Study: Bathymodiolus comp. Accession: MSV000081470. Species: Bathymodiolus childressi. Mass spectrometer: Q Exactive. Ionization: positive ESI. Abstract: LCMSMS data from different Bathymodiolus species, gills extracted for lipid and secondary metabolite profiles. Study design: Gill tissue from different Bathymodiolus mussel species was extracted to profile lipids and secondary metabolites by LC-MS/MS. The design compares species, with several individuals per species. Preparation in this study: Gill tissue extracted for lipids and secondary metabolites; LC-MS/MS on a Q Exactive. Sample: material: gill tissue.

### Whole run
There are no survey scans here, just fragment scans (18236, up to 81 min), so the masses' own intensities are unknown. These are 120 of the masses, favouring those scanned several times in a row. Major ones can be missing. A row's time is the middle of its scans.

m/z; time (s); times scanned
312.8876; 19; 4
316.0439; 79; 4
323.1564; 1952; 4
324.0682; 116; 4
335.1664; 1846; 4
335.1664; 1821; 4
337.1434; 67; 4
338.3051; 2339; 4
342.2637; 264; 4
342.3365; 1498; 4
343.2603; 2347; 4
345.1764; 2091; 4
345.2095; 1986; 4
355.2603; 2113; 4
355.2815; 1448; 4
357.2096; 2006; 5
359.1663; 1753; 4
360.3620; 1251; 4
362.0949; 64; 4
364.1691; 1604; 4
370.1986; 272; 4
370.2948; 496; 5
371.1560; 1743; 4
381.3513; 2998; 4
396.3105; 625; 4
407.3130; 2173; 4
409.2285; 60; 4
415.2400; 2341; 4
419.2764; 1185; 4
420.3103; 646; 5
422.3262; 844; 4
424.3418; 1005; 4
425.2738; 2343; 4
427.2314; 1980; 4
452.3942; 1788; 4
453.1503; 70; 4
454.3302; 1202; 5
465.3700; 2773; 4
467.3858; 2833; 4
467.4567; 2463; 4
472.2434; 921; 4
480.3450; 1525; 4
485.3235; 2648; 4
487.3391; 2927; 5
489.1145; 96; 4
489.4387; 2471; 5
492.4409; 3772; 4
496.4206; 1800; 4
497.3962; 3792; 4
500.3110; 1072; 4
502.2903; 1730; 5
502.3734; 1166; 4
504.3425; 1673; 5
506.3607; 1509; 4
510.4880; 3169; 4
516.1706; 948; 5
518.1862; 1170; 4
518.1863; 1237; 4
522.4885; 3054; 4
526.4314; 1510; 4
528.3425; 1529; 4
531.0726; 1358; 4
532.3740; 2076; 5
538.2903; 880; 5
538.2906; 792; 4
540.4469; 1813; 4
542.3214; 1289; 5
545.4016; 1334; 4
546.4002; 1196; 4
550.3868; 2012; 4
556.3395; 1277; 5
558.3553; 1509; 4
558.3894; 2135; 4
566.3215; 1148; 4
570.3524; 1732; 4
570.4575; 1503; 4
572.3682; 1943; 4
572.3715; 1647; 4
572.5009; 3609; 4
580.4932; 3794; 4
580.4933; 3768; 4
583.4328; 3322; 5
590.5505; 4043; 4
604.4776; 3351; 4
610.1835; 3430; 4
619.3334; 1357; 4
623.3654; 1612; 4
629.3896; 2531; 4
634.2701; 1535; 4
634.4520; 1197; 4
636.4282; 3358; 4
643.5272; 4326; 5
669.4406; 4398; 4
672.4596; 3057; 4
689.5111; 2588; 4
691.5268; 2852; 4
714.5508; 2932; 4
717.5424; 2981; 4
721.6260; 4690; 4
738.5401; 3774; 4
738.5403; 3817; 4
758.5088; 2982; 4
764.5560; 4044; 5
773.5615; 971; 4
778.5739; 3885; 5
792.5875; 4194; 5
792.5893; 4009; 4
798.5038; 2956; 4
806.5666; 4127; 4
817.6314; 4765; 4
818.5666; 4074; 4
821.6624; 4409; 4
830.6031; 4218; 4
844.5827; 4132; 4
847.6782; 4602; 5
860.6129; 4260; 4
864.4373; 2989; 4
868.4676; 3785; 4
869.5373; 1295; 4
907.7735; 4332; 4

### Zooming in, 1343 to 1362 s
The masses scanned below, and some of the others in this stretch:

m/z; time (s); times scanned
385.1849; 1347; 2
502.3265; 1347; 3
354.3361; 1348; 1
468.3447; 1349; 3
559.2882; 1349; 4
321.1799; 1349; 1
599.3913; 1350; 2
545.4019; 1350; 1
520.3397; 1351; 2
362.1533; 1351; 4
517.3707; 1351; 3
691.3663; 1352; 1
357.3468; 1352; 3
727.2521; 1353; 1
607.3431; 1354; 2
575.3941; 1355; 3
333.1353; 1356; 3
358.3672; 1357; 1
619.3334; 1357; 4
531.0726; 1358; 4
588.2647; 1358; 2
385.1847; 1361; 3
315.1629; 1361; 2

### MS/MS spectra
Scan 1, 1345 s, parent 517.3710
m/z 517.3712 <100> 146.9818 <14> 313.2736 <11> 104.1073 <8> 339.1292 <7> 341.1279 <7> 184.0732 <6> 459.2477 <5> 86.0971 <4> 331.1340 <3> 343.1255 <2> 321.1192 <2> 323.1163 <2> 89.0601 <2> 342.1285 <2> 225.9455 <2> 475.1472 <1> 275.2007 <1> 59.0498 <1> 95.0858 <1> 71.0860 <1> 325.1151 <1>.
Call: By mass alone: 104.1073 C5H14NO+, 95.0858 C7H11+, 89.0601 C4H9O2+, 86.0971 C5H12N+, 71.0860 C5H11+, 59.0498 C3H7O+.

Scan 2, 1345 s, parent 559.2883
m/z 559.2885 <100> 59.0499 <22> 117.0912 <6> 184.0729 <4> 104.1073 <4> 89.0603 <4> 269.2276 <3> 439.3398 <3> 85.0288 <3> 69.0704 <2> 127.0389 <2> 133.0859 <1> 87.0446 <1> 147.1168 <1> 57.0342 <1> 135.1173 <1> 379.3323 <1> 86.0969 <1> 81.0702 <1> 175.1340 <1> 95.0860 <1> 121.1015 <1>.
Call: By mass alone: 147.1168 C11H15+, 133.0859 C6H13O3+, 127.0389 C6H7O3+, 117.0912 C6H13O2+, 104.1073 C5H14NO+, 89.0603 C4H9O2+, 87.0446 C4H7O2+, 85.0288 C4H5O2+, 69.0704 C5H9+.

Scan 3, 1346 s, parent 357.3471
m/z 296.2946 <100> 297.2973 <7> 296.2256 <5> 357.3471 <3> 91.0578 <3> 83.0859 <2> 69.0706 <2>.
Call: Best ion formula, uncertain: C21H45N2O2+.

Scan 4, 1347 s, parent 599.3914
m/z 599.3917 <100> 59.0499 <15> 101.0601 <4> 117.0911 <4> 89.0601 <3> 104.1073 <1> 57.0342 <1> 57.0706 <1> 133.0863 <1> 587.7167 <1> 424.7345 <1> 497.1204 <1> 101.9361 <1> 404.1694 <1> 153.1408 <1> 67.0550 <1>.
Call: By mass alone: 133.0863 C6H13O3+, 117.0911 C6H13O2+, 104.1073 C5H14NO+, 101.0601 C5H9O2+, 89.0601 C4H9O2+, 57.0706 C4H9+, 57.0342 C3H5O+.

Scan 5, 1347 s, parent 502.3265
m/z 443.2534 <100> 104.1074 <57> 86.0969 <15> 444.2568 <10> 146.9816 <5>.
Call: Ion C24H50NNaO6P+, likely [M+Na]+ of C24H50NO6P; structure open. (p = 1.00). Class: Glycerophospholipids.
Peak assignments:
- 443.2534: C21H41NaO6P+
- 146.9816: C2H5NaO4P+
- 104.1074: C5H14NO+
- 86.0969: C5H12N+

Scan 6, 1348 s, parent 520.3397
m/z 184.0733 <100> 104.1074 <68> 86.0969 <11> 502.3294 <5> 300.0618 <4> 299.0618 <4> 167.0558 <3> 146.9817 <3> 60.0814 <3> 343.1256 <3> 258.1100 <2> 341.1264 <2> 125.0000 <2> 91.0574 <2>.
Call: Ion C26H51NO7P+, likely [M+H]+ of C26H50NO7P; structure open. (p = 0.95).
Peak assignments:
- 502.3294: C26H49NO6P+
- 184.0733: C5H15NO4P+
- 104.1074: C5H14NO+
- 86.0969: C5H12N+

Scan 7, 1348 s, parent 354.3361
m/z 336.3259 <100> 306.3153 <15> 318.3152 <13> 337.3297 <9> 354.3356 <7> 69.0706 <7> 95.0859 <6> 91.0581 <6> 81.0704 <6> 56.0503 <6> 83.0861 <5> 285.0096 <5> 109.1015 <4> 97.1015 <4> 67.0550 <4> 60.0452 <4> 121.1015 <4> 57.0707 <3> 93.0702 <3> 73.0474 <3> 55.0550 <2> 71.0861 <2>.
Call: Ion formula C22H44NO2+; adduct and structure open.

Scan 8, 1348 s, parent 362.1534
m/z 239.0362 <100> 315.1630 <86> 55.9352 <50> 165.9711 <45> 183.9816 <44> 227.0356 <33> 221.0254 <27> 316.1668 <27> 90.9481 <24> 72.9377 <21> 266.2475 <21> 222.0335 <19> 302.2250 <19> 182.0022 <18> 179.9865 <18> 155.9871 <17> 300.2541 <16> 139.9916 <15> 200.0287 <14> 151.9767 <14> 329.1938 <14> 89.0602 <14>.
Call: Likely iron adduct ion: FeC17H28N3O2+. (p = 0.65)

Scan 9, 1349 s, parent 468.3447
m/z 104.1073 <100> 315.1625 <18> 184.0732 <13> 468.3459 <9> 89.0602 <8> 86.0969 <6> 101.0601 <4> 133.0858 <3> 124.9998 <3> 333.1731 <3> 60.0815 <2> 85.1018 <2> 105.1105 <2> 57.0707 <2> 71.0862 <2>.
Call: Probably LPC O-15:0, C23H50NO6P, as [M+H]+. (p = 0.85).
Peak assignments:
- 468.3459: C23H51NO6P+ (precursor)
- 184.0732: C5H15NO4P+
- 104.1073: C5H14NO+
- 101.0601: C5H9O2+
- 86.0969: C5H12N+

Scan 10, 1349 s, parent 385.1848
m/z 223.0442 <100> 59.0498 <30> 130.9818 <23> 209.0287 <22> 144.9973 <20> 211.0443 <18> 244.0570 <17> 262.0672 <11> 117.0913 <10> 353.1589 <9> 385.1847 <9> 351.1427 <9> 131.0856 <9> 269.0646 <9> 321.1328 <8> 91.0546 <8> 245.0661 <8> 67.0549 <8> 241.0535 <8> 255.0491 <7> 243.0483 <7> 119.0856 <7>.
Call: By mass alone: 131.0856 C10H11+, 119.0856 C9H11+, 117.0913 C6H13O2+, 91.0546 C7H7+, 67.0549 C5H7+, 59.0498 C3H7O+.

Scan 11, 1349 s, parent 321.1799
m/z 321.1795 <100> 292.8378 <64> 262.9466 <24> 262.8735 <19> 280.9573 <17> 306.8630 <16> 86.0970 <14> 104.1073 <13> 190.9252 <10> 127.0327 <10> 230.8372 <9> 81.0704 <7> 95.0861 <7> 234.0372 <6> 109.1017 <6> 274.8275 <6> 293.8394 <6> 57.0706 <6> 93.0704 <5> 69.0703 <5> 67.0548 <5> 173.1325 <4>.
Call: By mass alone: 173.1325 C13H17+, 109.1017 C8H13+, 104.1073 C5H14NO+, 95.0861 C7H11+, 93.0704 C7H9+, 86.0970 C5H12N+, 81.0704 C6H9+, 69.0703 C5H9+, 67.0548 C5H7+, 57.0706 C4H9+.

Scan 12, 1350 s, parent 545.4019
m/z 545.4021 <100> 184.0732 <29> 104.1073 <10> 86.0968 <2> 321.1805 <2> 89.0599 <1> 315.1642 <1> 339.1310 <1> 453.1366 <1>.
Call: By mass alone: 104.1073 C5H14NO+, 86.0968 C5H12N+.

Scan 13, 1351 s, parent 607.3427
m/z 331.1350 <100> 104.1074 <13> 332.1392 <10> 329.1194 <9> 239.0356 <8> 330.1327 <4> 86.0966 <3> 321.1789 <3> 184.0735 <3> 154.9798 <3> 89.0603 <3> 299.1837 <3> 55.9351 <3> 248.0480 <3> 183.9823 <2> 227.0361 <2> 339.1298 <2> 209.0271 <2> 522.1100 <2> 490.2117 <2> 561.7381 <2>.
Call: By mass alone: 104.1074 C5H14NO+.

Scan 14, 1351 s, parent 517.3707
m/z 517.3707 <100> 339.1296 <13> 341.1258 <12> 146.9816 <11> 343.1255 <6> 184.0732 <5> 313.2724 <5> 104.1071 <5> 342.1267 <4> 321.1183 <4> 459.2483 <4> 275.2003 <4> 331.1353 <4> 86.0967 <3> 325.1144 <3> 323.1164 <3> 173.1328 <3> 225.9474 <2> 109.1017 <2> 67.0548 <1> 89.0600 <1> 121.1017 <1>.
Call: By mass alone: 173.1328 C13H17+, 121.1017 C9H13+, 109.1017 C8H13+, 104.1071 C5H14NO+, 89.0600 C4H9O2+, 86.0967 C5H12N+, 67.0548 C5H7+.

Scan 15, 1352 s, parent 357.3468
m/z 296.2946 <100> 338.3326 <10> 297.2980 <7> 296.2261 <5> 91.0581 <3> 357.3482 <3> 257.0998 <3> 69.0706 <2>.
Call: Best ion formula, uncertain: C21H45N2O2+.

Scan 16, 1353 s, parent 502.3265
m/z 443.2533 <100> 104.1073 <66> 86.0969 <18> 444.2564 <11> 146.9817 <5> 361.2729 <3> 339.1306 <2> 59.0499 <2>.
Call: Ion C24H50NNaO6P+, likely [M+Na]+ of C24H50NO6P; structure open. (p = 0.99).
Peak assignments:
- 443.2533: C21H41NaO6P+
- 146.9817: C2H5NaO4P+
- 104.1073: C5H14NO+
- 86.0969: C5H12N+

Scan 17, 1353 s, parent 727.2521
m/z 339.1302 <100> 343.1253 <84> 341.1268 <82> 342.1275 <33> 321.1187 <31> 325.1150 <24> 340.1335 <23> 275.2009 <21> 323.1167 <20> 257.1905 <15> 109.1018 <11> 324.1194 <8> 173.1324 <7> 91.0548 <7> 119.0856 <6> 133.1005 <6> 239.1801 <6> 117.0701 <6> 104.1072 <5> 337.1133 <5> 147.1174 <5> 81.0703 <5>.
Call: By mass alone: 173.1324 C13H17+, 147.1174 C11H15+, 119.0856 C9H11+, 117.0701 C9H9+, 109.1018 C8H13+, 104.1072 C5H14NO+, 91.0548 C7H7+, 81.0703 C6H9+. Ranked ion formulas (unconfirmed): C27H43N4O19+, score 0.15.

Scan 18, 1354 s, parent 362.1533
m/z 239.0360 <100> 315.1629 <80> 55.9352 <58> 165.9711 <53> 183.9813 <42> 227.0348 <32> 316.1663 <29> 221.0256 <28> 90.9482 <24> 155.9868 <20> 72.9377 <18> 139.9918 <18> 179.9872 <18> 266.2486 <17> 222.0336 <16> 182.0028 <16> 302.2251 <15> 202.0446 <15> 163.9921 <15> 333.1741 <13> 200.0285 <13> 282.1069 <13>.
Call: Likely iron adduct ion: FeC17H28N3O2+. (p = 0.65)

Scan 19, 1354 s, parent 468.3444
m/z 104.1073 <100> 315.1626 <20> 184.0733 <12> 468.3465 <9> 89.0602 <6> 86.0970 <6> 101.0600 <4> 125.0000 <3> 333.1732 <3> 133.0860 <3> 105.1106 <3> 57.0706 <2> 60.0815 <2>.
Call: Probably LPC O-15:0, C23H50NO6P, as [M+H]+. (p = 0.85).
Peak assignments:
- 468.3465: C23H51NO6P+ (precursor)
- 184.0733: C5H15NO4P+
- 104.1073: C5H14NO+
- 101.0600: C5H9O2+
- 86.0970: C5H12N+

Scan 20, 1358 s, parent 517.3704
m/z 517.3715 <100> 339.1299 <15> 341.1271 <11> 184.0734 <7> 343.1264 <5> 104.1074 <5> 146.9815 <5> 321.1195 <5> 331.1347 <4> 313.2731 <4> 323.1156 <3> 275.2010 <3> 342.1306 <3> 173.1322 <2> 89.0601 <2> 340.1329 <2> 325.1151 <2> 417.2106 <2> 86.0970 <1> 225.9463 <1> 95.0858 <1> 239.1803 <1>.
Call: By mass alone: 104.1074 C5H14NO+, 95.0858 C7H11+, 89.0601 C4H9O2+, 86.0970 C5H12N+.

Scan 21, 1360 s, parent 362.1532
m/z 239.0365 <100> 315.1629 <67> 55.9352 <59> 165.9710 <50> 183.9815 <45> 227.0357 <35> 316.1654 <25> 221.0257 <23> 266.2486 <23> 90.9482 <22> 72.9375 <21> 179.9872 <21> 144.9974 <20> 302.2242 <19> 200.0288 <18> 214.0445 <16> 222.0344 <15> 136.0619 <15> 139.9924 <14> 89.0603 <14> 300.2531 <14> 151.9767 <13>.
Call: Likely iron adduct ion: FeC17H28N3O2+. (p = 0.65)

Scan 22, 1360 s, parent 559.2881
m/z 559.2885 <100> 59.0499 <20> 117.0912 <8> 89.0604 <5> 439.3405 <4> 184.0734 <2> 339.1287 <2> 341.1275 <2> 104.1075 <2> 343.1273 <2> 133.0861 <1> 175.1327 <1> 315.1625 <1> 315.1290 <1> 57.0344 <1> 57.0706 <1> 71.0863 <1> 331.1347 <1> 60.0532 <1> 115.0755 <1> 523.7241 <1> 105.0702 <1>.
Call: By mass alone: 133.0861 C6H13O3+, 117.0912 C6H13O2+, 104.1075 C5H14NO+, 89.0604 C4H9O2+.

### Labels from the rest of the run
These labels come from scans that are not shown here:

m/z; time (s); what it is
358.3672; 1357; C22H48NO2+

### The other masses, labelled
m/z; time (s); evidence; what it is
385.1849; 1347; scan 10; unknown
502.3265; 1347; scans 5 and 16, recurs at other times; probably C24H50NO6P [M+Na]+ (perhaps background, or a peak's tail)
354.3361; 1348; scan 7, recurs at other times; probably C22H44NO2+ (perhaps background, or a peak's tail)
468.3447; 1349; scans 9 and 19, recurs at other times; likely LPC O-15:0, C23H50NO6P [M+H]+ (perhaps background, or a peak's tail)
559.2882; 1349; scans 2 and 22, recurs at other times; unknown (perhaps background, or a peak's tail)
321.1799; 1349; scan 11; unknown
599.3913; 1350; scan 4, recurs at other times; unknown (perhaps background, or a peak's tail)
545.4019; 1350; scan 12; unknown
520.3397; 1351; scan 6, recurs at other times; probably C26H50NO7P [M+H]+ (perhaps background, or a peak's tail)
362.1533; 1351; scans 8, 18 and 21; probably an iron adduct ion
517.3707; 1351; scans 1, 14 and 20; unknown
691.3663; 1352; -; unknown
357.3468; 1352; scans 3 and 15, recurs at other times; tentatively C21H45N2O2+ (perhaps background, or a peak's tail)
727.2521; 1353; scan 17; unknown
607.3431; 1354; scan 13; unknown
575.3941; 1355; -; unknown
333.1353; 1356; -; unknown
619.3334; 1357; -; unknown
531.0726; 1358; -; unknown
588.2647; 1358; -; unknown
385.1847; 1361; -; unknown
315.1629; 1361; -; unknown